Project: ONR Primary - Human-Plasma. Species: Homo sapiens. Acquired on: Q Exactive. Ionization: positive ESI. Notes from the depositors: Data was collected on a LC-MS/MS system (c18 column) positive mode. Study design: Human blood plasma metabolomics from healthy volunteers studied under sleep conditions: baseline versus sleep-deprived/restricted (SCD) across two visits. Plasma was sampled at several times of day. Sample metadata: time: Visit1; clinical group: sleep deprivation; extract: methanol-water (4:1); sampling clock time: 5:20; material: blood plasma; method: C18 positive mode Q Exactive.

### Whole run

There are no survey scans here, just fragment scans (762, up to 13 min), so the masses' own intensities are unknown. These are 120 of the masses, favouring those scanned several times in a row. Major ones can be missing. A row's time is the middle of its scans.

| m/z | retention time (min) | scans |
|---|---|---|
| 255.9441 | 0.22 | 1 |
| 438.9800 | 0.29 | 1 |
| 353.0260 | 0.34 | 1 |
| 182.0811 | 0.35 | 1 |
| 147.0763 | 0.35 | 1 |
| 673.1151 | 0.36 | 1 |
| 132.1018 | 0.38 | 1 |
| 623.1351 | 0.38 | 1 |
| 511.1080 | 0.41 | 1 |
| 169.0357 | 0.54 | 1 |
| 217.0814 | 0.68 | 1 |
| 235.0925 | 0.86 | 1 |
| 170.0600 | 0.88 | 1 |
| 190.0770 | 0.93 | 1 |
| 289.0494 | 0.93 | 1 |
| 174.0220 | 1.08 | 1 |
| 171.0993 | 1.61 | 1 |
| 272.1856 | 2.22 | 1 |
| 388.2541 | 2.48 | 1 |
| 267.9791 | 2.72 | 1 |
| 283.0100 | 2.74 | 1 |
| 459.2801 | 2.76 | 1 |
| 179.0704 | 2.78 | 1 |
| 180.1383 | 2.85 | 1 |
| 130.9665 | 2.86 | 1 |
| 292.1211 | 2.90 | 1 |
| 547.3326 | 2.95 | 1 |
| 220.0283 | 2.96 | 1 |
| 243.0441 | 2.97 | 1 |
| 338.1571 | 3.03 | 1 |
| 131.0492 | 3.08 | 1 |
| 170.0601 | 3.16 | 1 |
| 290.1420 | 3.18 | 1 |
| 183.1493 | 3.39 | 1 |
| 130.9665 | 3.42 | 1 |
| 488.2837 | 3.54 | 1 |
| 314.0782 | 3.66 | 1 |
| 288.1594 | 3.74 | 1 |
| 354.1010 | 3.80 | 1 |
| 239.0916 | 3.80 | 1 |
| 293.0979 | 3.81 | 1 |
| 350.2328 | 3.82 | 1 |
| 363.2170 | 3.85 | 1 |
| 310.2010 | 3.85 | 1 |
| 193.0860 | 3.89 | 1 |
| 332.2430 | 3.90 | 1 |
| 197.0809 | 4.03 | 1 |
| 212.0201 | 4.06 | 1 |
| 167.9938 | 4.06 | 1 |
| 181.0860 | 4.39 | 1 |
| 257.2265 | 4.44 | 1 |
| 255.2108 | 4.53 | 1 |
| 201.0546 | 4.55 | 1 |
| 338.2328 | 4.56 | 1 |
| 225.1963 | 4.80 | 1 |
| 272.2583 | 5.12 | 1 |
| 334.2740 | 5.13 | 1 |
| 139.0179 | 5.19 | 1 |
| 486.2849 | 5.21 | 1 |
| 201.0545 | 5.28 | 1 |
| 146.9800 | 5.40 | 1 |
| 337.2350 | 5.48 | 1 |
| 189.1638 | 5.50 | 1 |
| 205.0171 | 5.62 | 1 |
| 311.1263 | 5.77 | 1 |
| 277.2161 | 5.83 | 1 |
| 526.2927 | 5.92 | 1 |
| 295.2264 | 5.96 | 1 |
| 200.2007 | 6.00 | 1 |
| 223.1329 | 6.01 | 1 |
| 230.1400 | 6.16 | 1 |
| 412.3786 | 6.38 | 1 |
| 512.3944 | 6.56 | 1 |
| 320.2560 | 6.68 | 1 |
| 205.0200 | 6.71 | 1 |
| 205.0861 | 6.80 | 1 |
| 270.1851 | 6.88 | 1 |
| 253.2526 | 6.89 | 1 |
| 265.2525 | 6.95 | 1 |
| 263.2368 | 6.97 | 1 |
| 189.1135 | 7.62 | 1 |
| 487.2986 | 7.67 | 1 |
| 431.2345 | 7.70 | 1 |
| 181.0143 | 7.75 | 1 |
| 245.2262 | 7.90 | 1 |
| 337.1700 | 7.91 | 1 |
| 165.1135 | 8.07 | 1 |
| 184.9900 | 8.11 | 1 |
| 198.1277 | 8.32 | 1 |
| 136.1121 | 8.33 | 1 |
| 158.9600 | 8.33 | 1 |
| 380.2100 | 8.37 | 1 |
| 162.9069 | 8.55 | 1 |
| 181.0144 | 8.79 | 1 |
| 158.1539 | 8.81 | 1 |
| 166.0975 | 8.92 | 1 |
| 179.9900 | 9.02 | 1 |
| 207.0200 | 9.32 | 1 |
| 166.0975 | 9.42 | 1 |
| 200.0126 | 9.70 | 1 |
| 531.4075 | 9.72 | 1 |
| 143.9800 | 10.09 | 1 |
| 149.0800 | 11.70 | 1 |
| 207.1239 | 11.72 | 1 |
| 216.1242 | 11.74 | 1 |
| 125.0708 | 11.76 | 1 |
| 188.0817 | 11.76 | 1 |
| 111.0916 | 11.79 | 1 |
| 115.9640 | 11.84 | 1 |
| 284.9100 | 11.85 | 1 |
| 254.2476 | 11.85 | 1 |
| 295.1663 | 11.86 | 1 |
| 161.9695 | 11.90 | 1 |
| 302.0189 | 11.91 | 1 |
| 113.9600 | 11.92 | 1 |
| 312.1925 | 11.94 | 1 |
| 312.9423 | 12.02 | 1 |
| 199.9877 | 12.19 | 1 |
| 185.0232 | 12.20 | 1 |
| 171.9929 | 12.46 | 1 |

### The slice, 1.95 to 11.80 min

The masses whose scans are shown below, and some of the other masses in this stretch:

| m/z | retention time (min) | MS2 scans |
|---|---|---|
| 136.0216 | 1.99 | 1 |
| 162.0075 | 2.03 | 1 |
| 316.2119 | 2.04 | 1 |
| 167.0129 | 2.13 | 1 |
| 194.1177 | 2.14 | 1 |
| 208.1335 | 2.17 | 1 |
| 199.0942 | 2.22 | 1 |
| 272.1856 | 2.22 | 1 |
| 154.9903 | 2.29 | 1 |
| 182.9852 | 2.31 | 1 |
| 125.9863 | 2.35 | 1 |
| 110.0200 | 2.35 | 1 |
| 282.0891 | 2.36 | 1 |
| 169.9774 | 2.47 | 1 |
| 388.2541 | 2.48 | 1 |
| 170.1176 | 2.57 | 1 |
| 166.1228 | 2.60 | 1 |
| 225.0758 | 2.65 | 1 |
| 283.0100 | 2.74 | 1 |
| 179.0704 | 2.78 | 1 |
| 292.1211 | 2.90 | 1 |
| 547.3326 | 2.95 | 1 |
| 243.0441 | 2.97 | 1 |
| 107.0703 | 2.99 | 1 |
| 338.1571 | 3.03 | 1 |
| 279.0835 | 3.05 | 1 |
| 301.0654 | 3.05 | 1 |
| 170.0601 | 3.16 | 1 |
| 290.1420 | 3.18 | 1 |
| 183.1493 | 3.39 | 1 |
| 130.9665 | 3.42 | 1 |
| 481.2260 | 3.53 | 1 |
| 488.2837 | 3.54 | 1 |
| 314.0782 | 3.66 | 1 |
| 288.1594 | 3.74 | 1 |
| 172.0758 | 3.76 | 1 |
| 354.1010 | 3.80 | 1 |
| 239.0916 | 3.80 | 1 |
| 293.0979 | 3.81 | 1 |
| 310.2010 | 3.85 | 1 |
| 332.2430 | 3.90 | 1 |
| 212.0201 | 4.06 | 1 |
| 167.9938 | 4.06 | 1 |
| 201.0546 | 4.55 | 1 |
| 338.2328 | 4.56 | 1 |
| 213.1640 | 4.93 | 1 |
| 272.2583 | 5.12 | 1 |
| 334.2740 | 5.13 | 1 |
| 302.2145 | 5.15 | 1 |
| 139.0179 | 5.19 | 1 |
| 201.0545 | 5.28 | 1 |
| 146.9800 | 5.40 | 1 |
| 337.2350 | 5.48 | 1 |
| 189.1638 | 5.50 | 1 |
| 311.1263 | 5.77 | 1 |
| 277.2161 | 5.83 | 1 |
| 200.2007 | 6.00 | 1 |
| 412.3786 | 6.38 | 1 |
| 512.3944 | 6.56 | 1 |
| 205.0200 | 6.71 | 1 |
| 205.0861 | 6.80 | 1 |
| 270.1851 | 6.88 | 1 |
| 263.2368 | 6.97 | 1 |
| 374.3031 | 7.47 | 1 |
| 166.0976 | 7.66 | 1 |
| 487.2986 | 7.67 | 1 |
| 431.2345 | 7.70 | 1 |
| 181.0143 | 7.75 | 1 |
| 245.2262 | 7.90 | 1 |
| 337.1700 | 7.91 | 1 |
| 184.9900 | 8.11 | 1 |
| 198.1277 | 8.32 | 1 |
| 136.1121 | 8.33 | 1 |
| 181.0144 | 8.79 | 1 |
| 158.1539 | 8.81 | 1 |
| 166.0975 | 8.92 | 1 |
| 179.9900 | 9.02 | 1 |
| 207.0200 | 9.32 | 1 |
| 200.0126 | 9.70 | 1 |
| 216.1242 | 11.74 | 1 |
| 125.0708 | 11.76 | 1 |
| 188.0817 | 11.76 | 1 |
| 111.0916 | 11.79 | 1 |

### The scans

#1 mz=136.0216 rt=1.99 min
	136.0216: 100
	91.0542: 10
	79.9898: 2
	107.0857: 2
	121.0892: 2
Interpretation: Tentative composition C7H6NS+.

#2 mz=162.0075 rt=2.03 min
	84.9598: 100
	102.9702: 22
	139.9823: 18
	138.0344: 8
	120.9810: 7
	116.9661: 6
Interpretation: Reads as inorganic or metal-containing ion. Estimated probability 0.80.

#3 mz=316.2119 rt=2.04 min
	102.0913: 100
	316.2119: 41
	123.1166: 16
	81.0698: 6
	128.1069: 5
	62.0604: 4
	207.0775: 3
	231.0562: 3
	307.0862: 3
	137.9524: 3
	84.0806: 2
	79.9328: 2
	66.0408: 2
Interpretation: C16H30NO5+; most likely C16H29NO5 as [M+H]+. No structure assigned. Estimated probability 0.89.
Assigned peaks:
- 62.0604 = C2H8NO+
- 81.0698 = C6H9+
- 102.0913 = C5H12NO+
- 123.1166 = C9H15+
- 128.1069 = C7H14NO+
- 316.2119 = C16H30NO5+ precursor
Chance of each structure for C16H29NO5 [M+H]+:
- COC(=O)CCC(=O)OCCN1C(C)(C)CC(O)CC1(C)C, p=0.11
- CC1(C)CC(OC(=O)CCCC(=O)O)CC(C)(C)N1CCO (in silico), p=0.03
- COC(=O)CCC(=O)OC1CC(C)(C)N(CCO)C(C)(C)C1 (in silico), p=0.03
- not listed, p=0.83

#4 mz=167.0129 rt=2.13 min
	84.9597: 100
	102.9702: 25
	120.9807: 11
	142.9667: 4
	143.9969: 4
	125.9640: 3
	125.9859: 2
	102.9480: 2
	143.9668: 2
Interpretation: Reads as inorganic or metal-containing ion. Estimated probability 0.80.

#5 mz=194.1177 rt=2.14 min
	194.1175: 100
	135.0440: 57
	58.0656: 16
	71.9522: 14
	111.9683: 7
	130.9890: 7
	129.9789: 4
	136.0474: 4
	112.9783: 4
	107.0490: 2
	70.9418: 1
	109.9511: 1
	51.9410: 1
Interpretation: C11H16NO2+; most likely C11H16NO2 as [M]+. No structure assigned. Estimated probability 0.81.
Assigned peaks:
- 58.0656 = C3H8N+
- 135.0440 = C8H7O2+ loss of C3H9N
- 194.1175 = C11H16NO2+ precursor
Chance of each structure for C11H16NO2 [M]+:
- (4-carboxyphenyl)methyl-trimethylazanium, C[N+](C)(C)Cc1ccc(C(=O)O)cc1, p=0.48
- (3-carboxyphenyl)methyl-trimethylazanium, C[N+](C)(C)Cc1cccc(C(=O)O)c1, p=0.03
- not listed, p=0.49

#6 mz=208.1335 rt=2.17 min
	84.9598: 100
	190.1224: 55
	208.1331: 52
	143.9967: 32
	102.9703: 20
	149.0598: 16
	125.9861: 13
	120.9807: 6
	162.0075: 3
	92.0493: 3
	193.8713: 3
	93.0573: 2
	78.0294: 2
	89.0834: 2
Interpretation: Tentative composition C12H18NO2+. A better scan would help confirm this. Some main peaks are unassigned, so the spectrum may be mixed.

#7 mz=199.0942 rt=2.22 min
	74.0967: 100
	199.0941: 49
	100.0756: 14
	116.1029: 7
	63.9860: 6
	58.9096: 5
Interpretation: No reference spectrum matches. Formula: undetermined.

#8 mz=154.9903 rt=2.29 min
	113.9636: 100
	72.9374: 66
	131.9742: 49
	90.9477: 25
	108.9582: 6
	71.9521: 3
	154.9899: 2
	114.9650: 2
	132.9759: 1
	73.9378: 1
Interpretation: Reads as inorganic or metal-containing ion. Estimated probability 0.80.

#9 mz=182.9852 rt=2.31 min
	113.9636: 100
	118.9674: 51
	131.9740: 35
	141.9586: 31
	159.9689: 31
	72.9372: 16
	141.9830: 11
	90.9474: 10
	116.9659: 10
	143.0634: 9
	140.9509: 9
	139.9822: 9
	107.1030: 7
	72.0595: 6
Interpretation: Reads as inorganic or metal-containing ion. Estimated probability 0.80.

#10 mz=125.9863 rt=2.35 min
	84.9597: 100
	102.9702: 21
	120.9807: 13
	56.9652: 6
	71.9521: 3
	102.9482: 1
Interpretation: Probably not a sample metabolite as such: calcium adduct ion, CaC3H4NO2+. Estimated probability 0.65.

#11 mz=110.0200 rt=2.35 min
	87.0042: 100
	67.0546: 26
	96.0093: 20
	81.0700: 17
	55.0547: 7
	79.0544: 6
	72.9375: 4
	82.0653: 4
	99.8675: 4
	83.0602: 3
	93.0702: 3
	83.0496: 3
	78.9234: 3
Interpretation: Reads as inorganic or metal-containing ion. A better scan would help confirm this. Estimated probability 0.90.

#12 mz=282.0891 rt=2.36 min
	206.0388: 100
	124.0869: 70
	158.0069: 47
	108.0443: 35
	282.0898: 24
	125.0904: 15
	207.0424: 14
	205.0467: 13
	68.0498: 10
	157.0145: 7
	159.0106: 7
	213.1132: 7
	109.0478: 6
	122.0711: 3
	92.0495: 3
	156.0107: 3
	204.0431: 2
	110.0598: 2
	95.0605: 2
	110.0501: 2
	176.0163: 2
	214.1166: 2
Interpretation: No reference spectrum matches. Formula: undetermined. Small ions: 124.0869 C6H10N3+, 108.0443 C6H6NO+, 68.0498 C4H6N+.

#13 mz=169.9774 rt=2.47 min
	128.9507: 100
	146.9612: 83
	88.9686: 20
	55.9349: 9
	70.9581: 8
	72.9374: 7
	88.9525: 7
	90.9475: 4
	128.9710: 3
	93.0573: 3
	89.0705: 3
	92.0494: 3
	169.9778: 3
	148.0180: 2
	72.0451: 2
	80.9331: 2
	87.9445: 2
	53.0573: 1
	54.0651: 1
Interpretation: Reads as inorganic or metal-containing ion. Estimated probability 0.80.

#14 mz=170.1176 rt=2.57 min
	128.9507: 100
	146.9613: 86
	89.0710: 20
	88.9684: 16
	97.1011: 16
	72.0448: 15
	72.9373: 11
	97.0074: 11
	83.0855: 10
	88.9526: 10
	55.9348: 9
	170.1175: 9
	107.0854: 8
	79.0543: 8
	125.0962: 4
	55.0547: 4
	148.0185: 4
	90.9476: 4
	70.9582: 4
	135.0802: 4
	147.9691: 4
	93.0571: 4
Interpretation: Composition C9H16NO2+; not identified further. Some main peaks are unassigned, so the spectrum may be mixed.

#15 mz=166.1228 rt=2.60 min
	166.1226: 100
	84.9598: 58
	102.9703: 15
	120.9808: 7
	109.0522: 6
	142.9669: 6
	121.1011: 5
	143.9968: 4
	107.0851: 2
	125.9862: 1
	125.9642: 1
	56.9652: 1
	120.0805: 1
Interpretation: Tentative composition C10H16NO+.

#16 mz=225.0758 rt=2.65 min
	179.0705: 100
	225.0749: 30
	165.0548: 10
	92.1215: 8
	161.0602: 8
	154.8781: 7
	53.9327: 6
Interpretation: C11H13O5+; most likely C11H12O5 as [M+H]+. No structure assigned. Estimated probability 0.88.
Assigned peaks:
- 161.0602 = C10H9O2+ loss of CH2O2 + H2O
- 165.0548 = C9H9O3+ loss of C2H4O2
- 179.0705 = C10H11O3+ loss of CH2O2
- 225.0749 = C11H13O5+ precursor

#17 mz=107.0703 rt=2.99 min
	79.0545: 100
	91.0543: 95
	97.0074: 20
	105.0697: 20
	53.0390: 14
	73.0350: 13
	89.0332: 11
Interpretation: Composition C4H11O3+; not identified further. A better scan would help confirm this. Some main peaks are unassigned, so the spectrum may be mixed.

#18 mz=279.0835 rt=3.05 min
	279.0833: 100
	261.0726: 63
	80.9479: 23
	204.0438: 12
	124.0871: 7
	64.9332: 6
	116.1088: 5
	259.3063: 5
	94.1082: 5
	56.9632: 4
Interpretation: C12H16NaO6+; most likely C12H16O6 as [M+Na]+. No structure assigned. A better scan would help confirm this. Estimated probability 0.91.
Assigned peaks:
- 261.0726 = C12H14NaO5+ loss of H2O
- 279.0833 = C12H16NaO6+ precursor

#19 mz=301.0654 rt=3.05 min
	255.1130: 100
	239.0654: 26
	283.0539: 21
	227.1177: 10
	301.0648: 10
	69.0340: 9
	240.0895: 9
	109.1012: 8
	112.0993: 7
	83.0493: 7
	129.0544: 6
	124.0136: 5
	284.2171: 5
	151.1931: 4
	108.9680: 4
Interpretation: Appears at about the same time as scan 18, and together they fit one molecule, C12H16O6, as [M+Na]+ there and [M+2Na-H]+ here. From this scan alone: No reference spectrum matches. Formula: undetermined. Mass differences fit H2O to 283.0539. Small ions: 129.0544 C6H9O3+, 83.0493 C5H7O+.

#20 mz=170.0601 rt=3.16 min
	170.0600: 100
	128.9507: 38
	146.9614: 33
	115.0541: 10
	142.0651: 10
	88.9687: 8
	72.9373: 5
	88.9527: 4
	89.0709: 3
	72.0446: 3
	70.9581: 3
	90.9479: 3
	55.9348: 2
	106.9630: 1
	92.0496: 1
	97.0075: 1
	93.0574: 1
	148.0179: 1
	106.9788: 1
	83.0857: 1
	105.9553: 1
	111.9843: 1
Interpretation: Composition C11H8NO+; not identified further.

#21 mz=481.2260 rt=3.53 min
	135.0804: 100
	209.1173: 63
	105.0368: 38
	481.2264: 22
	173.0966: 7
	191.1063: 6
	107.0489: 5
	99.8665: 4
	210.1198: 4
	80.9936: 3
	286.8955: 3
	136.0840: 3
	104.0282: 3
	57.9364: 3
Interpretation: Tentative composition C25H37O7S+. Estimated probability 0.57.
Assigned peaks:
- 105.0368 = C4H9OS+
- 107.0489 = C7H7O+
- 135.0804 = C9H11O+
- 173.0966 = C12H13O+
- 191.1063 = C12H15O2+
- 209.1173 = C12H17O3+
- 481.2264 = C25H37O7S+ precursor
Chance of each structure for C25H36O7S [M+H]+:
- CSCC(O)COCC(O)COc1ccc(C(C)(C)c2ccc(OCC(O)CO)cc2)cc1 (in silico), p=0.14
- not listed, p=0.86

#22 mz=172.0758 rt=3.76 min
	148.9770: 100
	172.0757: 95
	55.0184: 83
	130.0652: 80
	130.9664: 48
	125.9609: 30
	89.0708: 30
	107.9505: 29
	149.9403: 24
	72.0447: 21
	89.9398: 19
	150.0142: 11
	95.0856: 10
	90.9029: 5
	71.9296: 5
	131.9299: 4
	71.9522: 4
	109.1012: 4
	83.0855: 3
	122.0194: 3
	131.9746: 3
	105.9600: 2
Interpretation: [M+H-H2O]+ of C11H11NO2; best candidate, uncertain: Indole-3-propionic acid, O=C(O)CCc1c[nH]c2ccccc12.

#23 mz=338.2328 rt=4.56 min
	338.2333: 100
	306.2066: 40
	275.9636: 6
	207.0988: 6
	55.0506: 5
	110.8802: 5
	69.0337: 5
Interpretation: Tentative composition C19H32NO4+. Estimated probability 0.72.
Assigned peaks:
- 69.0337 = C4H5O+
- 306.2066 = C18H28NO3+ loss of CH4O
- 338.2333 = C19H32NO4+ precursor
Chance of each structure for C19H31NO4 [M+H]+:
- C=C1CCCC2(C)CC3OC(=O)C(CNCC(OC)OC)C3CC12, p=0.16
- not listed, p=0.84

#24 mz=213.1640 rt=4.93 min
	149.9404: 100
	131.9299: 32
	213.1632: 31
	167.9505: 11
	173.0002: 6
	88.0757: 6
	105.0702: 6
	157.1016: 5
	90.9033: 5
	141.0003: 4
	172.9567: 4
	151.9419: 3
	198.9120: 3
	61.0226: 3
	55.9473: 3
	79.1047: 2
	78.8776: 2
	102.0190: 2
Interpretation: Tentative composition C16H21+. Possibly formed in the source. Some main peaks are unassigned, so the spectrum may be mixed.

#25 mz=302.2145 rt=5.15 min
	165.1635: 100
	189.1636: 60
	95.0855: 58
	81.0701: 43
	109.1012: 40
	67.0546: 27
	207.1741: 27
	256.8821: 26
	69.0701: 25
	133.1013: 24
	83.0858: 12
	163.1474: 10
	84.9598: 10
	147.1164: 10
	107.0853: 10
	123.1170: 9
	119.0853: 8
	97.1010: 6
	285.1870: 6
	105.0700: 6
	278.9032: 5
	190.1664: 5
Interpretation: Tentative composition C16H32NO2S+. Estimated probability 0.81.
Assigned peaks:
- 67.0546 = C5H7+
- 69.0701 = C5H9+
- 81.0701 = C6H9+
- 83.0858 = C6H11+
- 95.0855 = C7H11+
- 97.1010 = C7H13+
- 105.0700 = C8H9+
- 107.0853 = C8H11+
- 109.1012 = C8H13+
- 119.0853 = C9H11+
- 123.1170 = C9H15+
- 133.1013 = C10H13+
- 147.1164 = C11H15+
- 163.1474 = C12H19+
- 165.1635 = C12H21+
- 189.1636 = C14H21+
- 207.1741 = C14H23O+

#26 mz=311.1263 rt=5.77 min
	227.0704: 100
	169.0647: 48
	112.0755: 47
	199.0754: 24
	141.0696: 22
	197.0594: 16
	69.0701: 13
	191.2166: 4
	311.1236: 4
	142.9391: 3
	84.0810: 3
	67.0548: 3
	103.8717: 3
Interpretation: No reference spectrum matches. Formula: undetermined. Small ions: 141.0696 C11H9+, 112.0755 C6H10NO+, 69.0701 C5H9+.

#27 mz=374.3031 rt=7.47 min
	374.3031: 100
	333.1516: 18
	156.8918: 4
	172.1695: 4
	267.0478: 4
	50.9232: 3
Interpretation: Composition C22H41NNaO2+; not identified further. Another ion of the same compound would help confirm this.

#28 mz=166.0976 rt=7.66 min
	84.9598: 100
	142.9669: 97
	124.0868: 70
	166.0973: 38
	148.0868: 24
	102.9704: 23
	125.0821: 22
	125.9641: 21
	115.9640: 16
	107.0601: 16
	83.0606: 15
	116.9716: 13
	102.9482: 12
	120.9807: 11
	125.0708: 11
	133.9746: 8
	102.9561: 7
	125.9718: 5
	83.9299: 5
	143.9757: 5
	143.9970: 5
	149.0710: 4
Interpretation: C8H12N3O+; most likely C8H11N3O as [M+H]+. No structure assigned. Some main peaks are unassigned, so the spectrum may be mixed.

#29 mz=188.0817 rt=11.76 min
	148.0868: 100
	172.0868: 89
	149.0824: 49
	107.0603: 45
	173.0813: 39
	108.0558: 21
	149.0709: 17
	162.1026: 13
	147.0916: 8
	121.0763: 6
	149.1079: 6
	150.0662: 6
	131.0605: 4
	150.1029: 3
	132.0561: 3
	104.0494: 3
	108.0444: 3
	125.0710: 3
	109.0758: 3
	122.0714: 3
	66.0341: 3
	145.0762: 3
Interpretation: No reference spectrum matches. Formula: undetermined. Small ions: 172.0868 C10H10N3+, 148.0868 C8H10N3+, 121.0763 C7H9N2+, 108.0558 C5H6N3+, 107.0603 C6H7N2+.

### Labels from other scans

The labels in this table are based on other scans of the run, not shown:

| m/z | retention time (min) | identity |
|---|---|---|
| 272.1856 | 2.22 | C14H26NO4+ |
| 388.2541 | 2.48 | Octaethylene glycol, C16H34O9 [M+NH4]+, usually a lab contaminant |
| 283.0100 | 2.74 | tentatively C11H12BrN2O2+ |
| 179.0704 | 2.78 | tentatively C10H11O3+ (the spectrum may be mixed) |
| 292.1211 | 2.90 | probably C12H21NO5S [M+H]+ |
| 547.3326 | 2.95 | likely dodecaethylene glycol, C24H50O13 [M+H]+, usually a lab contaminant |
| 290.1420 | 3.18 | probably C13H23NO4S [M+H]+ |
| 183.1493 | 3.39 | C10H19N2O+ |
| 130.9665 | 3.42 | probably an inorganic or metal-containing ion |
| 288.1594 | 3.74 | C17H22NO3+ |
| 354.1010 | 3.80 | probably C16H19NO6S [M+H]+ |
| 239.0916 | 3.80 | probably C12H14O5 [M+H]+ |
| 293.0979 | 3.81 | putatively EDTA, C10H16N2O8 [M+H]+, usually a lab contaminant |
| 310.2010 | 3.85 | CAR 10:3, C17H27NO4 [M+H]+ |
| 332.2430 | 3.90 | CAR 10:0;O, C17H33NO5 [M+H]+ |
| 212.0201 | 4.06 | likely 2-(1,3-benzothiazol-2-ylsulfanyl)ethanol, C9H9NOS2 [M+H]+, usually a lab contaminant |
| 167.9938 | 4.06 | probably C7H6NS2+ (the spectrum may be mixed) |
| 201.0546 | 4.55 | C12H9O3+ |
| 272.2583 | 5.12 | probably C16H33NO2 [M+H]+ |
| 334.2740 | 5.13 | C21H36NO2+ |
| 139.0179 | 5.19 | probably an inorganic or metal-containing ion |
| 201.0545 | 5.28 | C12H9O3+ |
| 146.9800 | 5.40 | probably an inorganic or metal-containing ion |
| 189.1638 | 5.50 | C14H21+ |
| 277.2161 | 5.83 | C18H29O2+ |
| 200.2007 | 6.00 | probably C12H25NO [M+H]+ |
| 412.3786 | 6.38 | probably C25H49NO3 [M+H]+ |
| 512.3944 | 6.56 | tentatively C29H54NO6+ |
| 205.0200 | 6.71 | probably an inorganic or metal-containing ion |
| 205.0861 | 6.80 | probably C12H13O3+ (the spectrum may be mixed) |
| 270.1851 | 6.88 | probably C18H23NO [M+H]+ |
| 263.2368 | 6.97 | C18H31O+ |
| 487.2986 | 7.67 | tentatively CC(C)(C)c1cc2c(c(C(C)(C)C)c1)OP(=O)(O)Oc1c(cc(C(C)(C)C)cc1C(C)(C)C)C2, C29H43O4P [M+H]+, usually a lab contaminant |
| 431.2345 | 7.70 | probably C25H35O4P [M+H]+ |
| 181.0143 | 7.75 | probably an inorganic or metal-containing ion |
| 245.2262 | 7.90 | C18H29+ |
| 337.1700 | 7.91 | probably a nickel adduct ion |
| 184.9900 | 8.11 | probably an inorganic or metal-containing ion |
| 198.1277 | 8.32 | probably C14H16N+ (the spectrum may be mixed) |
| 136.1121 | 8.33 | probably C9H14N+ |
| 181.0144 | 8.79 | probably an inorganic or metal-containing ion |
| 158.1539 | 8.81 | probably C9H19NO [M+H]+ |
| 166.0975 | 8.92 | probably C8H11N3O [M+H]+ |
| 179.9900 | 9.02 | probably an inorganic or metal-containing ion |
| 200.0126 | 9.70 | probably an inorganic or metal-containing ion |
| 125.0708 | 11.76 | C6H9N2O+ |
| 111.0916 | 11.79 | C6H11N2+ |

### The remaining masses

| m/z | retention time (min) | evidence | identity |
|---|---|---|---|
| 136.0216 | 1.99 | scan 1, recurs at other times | tentatively C7H6NS+ (perhaps background, or a peak's tail) |
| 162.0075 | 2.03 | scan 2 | probably an inorganic or metal-containing ion |
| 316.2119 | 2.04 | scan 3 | probably C16H29NO5 [M+H]+ |
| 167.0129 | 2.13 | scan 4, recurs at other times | probably an inorganic or metal-containing ion (perhaps background, or a peak's tail) |
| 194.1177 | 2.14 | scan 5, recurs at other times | probably C11H16NO2 [M]+ (perhaps background, or a peak's tail) |
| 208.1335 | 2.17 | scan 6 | tentatively C12H18NO2+ (the spectrum may be mixed) |
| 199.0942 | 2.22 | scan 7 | not assigned |
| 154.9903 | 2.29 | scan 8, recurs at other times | probably an inorganic or metal-containing ion (perhaps background, or a peak's tail) |
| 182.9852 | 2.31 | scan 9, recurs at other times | probably an inorganic or metal-containing ion (perhaps background, or a peak's tail) |
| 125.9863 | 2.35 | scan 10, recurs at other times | probably a calcium adduct ion (perhaps background, or a peak's tail) |
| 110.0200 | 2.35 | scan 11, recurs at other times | probably an inorganic or metal-containing ion (perhaps background, or a peak's tail) |
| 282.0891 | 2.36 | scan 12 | not assigned |
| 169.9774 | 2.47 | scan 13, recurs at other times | probably an inorganic or metal-containing ion (perhaps background, or a peak's tail) |
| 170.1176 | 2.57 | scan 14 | probably C9H16NO2+ (the spectrum may be mixed) |
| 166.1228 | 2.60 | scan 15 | tentatively C10H16NO+ |
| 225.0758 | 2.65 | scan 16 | probably C11H12O5 [M+H]+ |
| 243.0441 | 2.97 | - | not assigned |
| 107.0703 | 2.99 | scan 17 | probably C4H11O3+ (the spectrum may be mixed) |
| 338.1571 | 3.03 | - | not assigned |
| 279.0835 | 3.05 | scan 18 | probably C12H16O6 [M+Na]+ |
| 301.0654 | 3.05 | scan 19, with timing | probably [M+2Na-H]+ of the molecule that gives 279.0835 (C12H16O6) |
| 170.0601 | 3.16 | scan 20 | probably C11H8NO+ |
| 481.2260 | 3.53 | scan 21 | tentatively C25H37O7S+ |
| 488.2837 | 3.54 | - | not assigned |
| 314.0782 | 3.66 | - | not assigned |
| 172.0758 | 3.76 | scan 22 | tentatively Indole-3-propionic acid, C11H11NO2 [M+H-H2O]+ |
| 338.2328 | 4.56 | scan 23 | tentatively C19H32NO4+ |
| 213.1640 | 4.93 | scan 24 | tentatively C16H21+ (the spectrum may be mixed) |
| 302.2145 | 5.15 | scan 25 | tentatively C16H32NO2S+ |
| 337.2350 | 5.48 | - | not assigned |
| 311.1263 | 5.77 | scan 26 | not assigned |
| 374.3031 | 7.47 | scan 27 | probably C22H41NNaO2+ |
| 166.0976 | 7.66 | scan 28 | probably C8H11N3O [M+H]+ (the spectrum may be mixed) |
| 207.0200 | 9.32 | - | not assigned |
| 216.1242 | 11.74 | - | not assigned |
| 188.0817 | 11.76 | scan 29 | not assigned |

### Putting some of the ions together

- At 3.05 min, 2 masses probably come from one molecule, C12H16O6: 279.0835 [M+Na]+ and 301.0654 [M+2Na-H]+.